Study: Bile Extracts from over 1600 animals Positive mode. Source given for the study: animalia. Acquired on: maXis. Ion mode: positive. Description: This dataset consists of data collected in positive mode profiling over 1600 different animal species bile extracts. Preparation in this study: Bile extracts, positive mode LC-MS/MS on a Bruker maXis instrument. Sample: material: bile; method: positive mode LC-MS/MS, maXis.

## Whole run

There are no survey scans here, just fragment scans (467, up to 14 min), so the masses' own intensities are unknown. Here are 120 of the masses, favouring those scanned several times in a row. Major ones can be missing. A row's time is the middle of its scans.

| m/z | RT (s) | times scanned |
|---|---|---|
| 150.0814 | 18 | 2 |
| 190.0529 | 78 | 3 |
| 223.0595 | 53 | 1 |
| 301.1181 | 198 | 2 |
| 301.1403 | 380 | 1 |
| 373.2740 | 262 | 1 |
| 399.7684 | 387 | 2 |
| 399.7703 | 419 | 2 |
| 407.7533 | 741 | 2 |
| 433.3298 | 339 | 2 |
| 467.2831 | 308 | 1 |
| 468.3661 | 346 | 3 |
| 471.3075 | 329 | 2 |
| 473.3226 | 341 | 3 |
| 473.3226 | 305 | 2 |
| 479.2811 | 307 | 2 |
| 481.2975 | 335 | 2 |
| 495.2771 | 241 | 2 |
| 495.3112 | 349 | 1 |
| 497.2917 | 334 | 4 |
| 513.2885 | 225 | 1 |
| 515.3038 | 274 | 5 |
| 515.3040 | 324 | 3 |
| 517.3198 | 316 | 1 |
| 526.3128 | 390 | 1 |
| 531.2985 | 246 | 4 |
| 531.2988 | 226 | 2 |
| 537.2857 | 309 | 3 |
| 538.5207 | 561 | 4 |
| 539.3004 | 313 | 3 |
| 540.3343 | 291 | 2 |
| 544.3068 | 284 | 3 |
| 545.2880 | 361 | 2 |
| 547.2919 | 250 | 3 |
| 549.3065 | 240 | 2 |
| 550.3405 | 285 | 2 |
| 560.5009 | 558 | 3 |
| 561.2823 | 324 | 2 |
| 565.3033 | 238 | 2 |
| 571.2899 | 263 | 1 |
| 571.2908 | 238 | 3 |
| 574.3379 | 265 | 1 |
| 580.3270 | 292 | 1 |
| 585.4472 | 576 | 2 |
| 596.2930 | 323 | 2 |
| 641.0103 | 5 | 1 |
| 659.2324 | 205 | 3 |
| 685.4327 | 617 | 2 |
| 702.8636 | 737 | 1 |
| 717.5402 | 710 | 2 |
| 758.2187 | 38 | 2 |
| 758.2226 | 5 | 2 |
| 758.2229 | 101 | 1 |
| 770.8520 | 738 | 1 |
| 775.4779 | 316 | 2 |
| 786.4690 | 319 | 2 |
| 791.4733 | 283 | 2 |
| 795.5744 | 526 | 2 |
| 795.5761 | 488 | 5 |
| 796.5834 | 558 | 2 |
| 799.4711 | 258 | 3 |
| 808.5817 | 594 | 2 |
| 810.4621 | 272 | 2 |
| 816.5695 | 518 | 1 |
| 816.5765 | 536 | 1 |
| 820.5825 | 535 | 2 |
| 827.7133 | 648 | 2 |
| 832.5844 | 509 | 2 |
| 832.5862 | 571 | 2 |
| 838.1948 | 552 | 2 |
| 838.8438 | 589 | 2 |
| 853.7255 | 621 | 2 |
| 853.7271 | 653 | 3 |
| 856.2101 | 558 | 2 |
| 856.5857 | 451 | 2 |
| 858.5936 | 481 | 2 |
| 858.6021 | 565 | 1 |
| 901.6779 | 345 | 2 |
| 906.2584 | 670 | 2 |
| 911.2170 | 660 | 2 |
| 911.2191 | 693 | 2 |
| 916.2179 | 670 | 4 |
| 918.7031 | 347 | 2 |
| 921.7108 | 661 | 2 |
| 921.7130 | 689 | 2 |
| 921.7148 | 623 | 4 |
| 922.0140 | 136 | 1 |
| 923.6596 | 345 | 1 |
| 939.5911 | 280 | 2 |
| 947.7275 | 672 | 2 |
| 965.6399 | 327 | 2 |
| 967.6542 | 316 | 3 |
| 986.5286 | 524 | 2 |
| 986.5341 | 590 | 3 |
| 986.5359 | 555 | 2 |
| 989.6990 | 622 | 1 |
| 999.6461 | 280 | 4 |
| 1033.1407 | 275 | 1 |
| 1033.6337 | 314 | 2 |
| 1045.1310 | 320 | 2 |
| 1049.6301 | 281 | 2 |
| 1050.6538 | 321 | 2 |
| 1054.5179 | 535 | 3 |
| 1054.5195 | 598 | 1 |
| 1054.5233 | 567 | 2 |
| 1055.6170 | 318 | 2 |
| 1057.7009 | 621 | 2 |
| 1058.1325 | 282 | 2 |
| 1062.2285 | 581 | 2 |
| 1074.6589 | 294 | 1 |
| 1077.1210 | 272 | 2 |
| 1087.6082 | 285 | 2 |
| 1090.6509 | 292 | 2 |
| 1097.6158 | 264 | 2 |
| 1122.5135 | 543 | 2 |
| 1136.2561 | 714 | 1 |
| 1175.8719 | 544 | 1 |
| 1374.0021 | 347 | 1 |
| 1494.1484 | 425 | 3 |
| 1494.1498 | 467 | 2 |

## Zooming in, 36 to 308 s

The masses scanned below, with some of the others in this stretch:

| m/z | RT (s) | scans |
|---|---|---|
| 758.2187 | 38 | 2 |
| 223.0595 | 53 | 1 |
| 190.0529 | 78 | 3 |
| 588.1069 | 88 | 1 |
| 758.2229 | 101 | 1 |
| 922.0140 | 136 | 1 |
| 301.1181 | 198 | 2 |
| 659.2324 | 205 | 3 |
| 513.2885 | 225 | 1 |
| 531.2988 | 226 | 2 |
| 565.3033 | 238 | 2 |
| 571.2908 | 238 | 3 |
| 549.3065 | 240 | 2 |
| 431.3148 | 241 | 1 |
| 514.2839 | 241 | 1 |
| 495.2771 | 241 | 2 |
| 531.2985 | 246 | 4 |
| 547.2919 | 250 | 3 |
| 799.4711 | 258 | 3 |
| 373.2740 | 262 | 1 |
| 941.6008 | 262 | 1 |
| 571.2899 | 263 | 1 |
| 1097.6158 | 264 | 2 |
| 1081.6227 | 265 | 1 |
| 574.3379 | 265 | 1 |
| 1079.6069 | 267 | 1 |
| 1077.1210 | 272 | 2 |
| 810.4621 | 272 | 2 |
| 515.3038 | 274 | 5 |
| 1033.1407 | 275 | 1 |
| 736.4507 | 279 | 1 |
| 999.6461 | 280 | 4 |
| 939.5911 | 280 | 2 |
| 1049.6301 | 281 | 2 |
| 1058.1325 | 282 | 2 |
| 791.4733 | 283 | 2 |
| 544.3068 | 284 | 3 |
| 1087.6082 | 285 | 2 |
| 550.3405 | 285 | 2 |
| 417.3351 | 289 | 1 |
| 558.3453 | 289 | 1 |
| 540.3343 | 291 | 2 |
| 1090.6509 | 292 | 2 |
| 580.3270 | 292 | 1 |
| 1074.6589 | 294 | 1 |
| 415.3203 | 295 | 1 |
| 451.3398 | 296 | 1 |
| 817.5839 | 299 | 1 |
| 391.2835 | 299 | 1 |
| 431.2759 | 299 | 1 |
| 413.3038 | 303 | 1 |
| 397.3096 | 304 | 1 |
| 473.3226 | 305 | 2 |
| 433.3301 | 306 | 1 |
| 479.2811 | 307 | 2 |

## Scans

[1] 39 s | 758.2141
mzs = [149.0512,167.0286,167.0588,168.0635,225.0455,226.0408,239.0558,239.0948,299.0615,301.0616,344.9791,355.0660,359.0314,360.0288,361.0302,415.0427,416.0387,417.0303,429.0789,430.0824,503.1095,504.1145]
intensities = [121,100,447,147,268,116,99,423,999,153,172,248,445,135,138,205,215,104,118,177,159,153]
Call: Likely siloxane background ion. (p = 0.95)

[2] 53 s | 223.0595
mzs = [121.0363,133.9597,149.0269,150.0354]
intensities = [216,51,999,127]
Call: Composition C11H11O5+; not identified further. Much of the strong signal is not assigned to this ion.

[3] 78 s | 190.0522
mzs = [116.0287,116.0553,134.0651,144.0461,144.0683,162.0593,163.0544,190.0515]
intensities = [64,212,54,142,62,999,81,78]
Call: Ion C7H12NO3S+, likely [M+H]+ of C7H11NO3S; structure open. (p = 0.96).
Structure candidates for C7H11NO3S [M+H]+, most likely first:
  CC(NC1CCSC1=O)C(=O)O: 11%
  CC1(C)SCC(C(=O)O)N1C=O: 10%
  3-[formyl(methyl)amino]thiolane-3-carboxylic acid, CN(C=O)C1(C(=O)O)CCSC1: 5%
  3-formyl-5,5-dimethyl-1,3-thiazolidine-4-carboxylic acid, CC1(C)SCN(C=O)C1C(=O)O: 4%
  6,6-dimethyl-5-oxothiomorpholine-3-carboxylic acid, CC1(C)SCC(C(=O)O)NC1=O: 4%
  something else: 66%

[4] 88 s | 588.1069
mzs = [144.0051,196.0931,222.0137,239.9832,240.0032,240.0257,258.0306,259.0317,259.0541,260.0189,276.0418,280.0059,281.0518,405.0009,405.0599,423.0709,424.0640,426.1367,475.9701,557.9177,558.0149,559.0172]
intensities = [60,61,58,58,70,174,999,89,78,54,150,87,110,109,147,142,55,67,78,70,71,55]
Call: Formula candidates: C18H27N3O17P+, score 0.10. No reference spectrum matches.

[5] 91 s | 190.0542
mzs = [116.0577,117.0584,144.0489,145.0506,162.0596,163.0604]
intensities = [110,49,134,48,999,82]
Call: Mass differences fit CO to 162.0596, CH2O2 to 144.0489. Ion C7H12NO3S+, likely [M+H]+ of C7H11NO3S; structure open. This scan alone may not settle the call. (p = 0.71).
Structure candidates for C7H11NO3S [M+H]+, most likely first:
  CC(NC1CCSC1=O)C(=O)O: 8%
  CC1(C)SCC(C(=O)O)N1C=O: 7%
  3-[formyl(methyl)amino]thiolane-3-carboxylic acid, CN(C=O)C1(C(=O)O)CCSC1: 4%
  3-formyl-5,5-dimethyl-1,3-thiazolidine-4-carboxylic acid, CC1(C)SCN(C=O)C1C(=O)O: 3%
  6,6-dimethyl-5-oxothiomorpholine-3-carboxylic acid, CC1(C)SCC(C(=O)O)NC1=O: 3%
  something else: 75%

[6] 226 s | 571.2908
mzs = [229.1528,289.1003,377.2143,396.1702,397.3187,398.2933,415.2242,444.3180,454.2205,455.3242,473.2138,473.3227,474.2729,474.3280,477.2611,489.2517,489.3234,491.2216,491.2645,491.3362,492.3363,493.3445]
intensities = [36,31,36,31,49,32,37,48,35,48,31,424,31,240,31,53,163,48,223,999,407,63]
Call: Ion C27H48NaO9S+, likely [M+Na]+ of C27H48O9S; structure open. (p = 0.95) Class: Steroids and steroid derivatives.

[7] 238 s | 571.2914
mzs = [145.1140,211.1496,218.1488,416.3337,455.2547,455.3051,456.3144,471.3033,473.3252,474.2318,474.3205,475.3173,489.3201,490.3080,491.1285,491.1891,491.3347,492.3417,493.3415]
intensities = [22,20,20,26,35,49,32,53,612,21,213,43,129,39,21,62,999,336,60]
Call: Ion C27H48NaO9S+, likely [M+Na]+ of C27H48O9S; structure open. (p = 0.96)

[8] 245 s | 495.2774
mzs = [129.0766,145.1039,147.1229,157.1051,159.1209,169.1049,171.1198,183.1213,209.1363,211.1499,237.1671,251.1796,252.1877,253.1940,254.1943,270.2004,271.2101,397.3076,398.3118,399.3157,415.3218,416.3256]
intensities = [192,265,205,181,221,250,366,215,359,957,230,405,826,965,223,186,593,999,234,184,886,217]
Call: Tentative composition C27H43O6S+. This ion alone may not settle the call. (p = 0.61)

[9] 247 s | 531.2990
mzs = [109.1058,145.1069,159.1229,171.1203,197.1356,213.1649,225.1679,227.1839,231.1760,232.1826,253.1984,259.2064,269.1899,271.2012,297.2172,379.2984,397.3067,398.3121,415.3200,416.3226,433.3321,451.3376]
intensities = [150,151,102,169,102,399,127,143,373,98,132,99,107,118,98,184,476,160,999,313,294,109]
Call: Level 3: related to the [M+H-H2O]+ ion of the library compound, CC(CCCC(C)(O)COS(=O)(=O)O)C1CCC2C3C(O)CC4CC(O)CCC4(C)C3CC(O)C12C, with +O (+15.9949 Da). That gives C27H47O8S+. Treat the relationship as a lead only.

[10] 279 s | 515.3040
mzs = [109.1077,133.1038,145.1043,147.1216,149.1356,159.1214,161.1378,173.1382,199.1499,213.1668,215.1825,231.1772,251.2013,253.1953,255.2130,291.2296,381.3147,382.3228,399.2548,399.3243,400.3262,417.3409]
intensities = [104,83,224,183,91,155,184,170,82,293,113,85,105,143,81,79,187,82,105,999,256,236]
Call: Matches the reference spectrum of CARP toxin. Formula C27H48O8S, ion [M+H-H2O]+, structure CC(CCCC(CO)COS(=O)(=O)O)C1CCC2C3C(O)CC4CC(O)CCC4(C)C3CC(O)C12C.

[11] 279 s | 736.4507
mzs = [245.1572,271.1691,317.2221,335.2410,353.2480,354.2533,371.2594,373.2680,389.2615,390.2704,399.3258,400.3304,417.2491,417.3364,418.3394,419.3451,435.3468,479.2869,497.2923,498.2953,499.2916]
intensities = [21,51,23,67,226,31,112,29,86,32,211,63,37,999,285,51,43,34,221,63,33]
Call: Formula candidates: C40H67NO9P+, score 0.13. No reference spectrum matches.

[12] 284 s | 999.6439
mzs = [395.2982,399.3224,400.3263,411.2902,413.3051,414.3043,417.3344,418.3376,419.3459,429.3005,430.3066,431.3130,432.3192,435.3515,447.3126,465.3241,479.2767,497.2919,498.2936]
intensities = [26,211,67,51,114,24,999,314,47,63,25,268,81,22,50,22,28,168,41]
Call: Tentative composition C54H92N2NaO13+. This ion alone may not settle the call. (p = 0.67)

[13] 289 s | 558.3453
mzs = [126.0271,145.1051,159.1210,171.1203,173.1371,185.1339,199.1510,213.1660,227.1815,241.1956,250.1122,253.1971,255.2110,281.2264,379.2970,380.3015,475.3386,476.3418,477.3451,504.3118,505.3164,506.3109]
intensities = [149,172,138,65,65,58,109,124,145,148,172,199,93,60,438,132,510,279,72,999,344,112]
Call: Mass differences fit 3 H2O to 504.3118. [M+H]+ of C29H51NO7S; a weak lead is CC(CCCC(C)C1CCC2C3C(O)CC4CC(O)CCC4(C)C3CC(O)C12C)C(=O)NCCS(=O)(=O)O or something close to it. (p = 0.51).
Structure candidates for C29H51NO7S [M+H]+, most likely first:
  CC(CCCC(C)C1CCC2C3C(O)CC4CC(O)CCC4(C)C3CC(O)C12C)C(=O)NCCS(=O)(=O)O: 39%
  something else: 61%

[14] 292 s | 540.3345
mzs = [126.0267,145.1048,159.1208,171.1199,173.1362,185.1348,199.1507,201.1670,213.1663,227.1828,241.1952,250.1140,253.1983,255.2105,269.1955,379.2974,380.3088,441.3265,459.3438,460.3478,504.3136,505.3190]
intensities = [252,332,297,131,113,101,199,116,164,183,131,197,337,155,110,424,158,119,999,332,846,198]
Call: Composition C29H50NO6S+; not identified further. (p = 0.97)

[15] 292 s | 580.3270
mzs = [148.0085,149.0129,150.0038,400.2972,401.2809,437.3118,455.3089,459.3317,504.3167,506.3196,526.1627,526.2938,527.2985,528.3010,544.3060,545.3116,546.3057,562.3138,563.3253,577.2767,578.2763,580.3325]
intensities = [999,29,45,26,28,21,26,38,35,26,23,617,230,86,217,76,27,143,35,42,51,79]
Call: Comes out with scan 13, and together they fit one molecule, C29H51NO7S, as [M+H]+ there and [M+Na]+ here. The ion is then C29H51NNaO7S+.

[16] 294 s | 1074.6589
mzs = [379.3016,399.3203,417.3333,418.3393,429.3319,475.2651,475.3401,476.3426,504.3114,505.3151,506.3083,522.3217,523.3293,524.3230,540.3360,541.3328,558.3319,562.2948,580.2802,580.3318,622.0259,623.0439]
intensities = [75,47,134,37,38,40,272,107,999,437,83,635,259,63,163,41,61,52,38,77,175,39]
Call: Tentative composition C56H100NO14S2+. This ion alone may not settle the call. (p = 0.70)

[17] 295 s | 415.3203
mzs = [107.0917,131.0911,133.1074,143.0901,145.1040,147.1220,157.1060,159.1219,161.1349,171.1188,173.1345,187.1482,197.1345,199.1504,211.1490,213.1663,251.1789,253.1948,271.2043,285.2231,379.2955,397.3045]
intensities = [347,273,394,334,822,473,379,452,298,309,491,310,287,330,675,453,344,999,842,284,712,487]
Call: Composition C27H43O3+; not identified further. Much of the strong signal is not assigned to this ion.

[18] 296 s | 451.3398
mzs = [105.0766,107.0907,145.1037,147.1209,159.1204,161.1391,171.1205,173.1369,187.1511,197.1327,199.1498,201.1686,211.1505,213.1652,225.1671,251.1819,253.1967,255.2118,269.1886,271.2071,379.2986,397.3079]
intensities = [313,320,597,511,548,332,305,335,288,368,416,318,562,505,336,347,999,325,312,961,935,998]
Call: Mass differences fit 3 H2O to 397.3079. Composition C27H47O5+; not identified further. Much of the strong signal is not assigned to this ion.

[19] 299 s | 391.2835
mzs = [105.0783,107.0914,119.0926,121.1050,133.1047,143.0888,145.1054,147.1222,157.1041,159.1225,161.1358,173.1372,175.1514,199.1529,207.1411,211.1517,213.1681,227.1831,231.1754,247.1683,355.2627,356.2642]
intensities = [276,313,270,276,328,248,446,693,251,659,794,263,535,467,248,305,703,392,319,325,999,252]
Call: Mass differences fit 2 H2O to 355.2627. Composition C24H39O4+; not identified further. Much of the strong signal is not assigned to this ion.

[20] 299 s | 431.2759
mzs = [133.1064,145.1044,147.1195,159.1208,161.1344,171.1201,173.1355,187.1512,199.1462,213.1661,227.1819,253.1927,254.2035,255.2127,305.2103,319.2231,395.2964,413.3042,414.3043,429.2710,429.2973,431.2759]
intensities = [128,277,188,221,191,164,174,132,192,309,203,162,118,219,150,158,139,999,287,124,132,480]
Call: Composition C24H40NaO5+; not identified further. This scan alone may not settle the call. Much of the strong signal is not assigned to this ion.

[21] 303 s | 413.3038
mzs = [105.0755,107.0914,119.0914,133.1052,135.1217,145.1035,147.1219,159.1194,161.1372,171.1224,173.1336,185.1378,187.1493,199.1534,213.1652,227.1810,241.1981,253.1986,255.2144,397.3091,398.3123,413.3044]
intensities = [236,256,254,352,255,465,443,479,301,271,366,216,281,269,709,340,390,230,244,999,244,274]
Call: Tentative composition C27H41O3+. Much of the strong signal is not assigned to this ion.

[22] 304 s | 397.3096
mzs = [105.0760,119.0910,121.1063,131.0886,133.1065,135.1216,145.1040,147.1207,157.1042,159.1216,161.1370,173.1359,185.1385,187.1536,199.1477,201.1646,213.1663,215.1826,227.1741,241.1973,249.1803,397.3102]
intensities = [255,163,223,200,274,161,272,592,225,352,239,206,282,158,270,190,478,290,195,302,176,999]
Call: Composition C27H41O2+; not identified further. This scan alone may not settle the call. Much of the strong signal is not assigned to this ion.

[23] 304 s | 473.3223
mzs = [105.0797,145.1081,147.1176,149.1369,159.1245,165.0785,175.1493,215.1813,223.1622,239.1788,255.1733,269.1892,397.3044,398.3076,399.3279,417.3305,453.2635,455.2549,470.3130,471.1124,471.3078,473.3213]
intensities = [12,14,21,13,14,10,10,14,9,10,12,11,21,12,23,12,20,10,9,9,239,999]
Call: Ion C27H46NaO5+, likely [M+Na]+ of C27H46O5; structure open.

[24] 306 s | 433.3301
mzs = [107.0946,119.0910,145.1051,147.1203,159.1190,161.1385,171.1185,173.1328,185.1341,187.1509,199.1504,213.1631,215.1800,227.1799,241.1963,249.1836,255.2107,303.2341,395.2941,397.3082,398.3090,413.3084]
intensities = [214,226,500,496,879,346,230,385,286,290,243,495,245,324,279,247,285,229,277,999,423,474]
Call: Mass differences fit 2 H2O to 397.3082. Composition C27H45O4+; not identified further. Much of the strong signal is not assigned to this ion.

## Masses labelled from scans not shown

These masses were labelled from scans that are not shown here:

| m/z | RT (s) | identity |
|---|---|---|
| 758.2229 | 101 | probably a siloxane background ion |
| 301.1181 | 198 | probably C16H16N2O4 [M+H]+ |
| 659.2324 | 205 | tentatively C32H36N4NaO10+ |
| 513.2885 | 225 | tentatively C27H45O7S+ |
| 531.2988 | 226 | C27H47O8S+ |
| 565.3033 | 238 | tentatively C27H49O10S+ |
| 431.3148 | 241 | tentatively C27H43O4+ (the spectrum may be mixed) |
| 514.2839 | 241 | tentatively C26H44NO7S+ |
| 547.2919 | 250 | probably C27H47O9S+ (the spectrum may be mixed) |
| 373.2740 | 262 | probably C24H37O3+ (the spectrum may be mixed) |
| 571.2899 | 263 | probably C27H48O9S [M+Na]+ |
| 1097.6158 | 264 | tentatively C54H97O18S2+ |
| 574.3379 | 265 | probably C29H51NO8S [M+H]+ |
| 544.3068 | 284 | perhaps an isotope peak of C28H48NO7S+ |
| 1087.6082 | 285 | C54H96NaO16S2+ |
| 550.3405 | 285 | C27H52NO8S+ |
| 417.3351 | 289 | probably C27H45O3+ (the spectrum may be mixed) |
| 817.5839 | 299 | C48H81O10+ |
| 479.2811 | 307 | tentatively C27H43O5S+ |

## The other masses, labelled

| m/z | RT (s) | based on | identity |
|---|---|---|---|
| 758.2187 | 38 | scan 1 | probably a siloxane background ion |
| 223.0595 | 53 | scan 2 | probably C11H11O5+ (the spectrum may be mixed) |
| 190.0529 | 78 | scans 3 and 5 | probably C7H11NO3S [M+H]+ |
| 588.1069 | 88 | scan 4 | not assigned |
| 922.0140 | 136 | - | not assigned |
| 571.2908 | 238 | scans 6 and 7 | probably C27H48O9S [M+Na]+ |
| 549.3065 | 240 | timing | probably [M+H]+ of the molecule that gives 571.2908 (C27H48O9S) |
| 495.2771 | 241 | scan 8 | tentatively C27H43O6S+ |
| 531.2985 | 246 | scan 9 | C27H47O8S+ |
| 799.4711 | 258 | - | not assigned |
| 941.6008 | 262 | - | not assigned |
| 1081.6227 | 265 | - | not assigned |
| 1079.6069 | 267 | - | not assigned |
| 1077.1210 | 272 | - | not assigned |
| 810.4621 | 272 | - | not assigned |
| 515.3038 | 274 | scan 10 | putatively CARP toxin, C27H48O8S [M+H-H2O]+ |
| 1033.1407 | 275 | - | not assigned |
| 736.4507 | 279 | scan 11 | not assigned |
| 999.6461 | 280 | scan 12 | tentatively C54H92N2NaO13+ |
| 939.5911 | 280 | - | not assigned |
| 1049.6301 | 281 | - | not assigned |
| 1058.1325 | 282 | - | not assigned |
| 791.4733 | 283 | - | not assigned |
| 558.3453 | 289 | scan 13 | tentatively CC(CCCC(C)C1CCC2C3C(O)CC4CC(O)CCC4(C)C3CC(O)C12C)C(=O)NCCS(=O)(=O)O or an isomer, C29H51NO7S [M+H]+ |
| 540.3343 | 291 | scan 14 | C29H50NO6S+ |
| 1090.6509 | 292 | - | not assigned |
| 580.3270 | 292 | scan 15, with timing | probably [M+Na]+ of the molecule that gives 558.3453 (C29H51NO7S) |
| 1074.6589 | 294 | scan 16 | tentatively C56H100NO14S2+ |
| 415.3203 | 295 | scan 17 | probably C27H43O3+ (the spectrum may be mixed) |
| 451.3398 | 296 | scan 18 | probably C27H47O5+ (the spectrum may be mixed) |
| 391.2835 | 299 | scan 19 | probably C24H39O4+ (the spectrum may be mixed) |
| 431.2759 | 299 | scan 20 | probably C24H40NaO5+ (the spectrum may be mixed) |
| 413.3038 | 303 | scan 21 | tentatively C27H41O3+ (the spectrum may be mixed) |
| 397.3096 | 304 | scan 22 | probably C27H41O2+ (the spectrum may be mixed) |
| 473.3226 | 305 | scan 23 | probably C27H46O5 [M+Na]+ |
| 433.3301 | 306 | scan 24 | probably C27H45O4+ (the spectrum may be mixed) |

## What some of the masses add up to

- At 238 s, 2 masses probably come from one molecule, C27H48O9S: 571.2908 [M+Na]+ and 549.3065 [M+H]+.
- At 289 s, 2 masses probably come from one molecule, tentatively CC(CCCC(C)C1CCC2C3C(O)CC4CC(O)CCC4(C)C3CC(O)C12C)C(=O)NCCS(=O)(=O)O or an isomer (C29H51NO7S): 558.3453 [M+H]+ and 580.3270 [M+Na]+.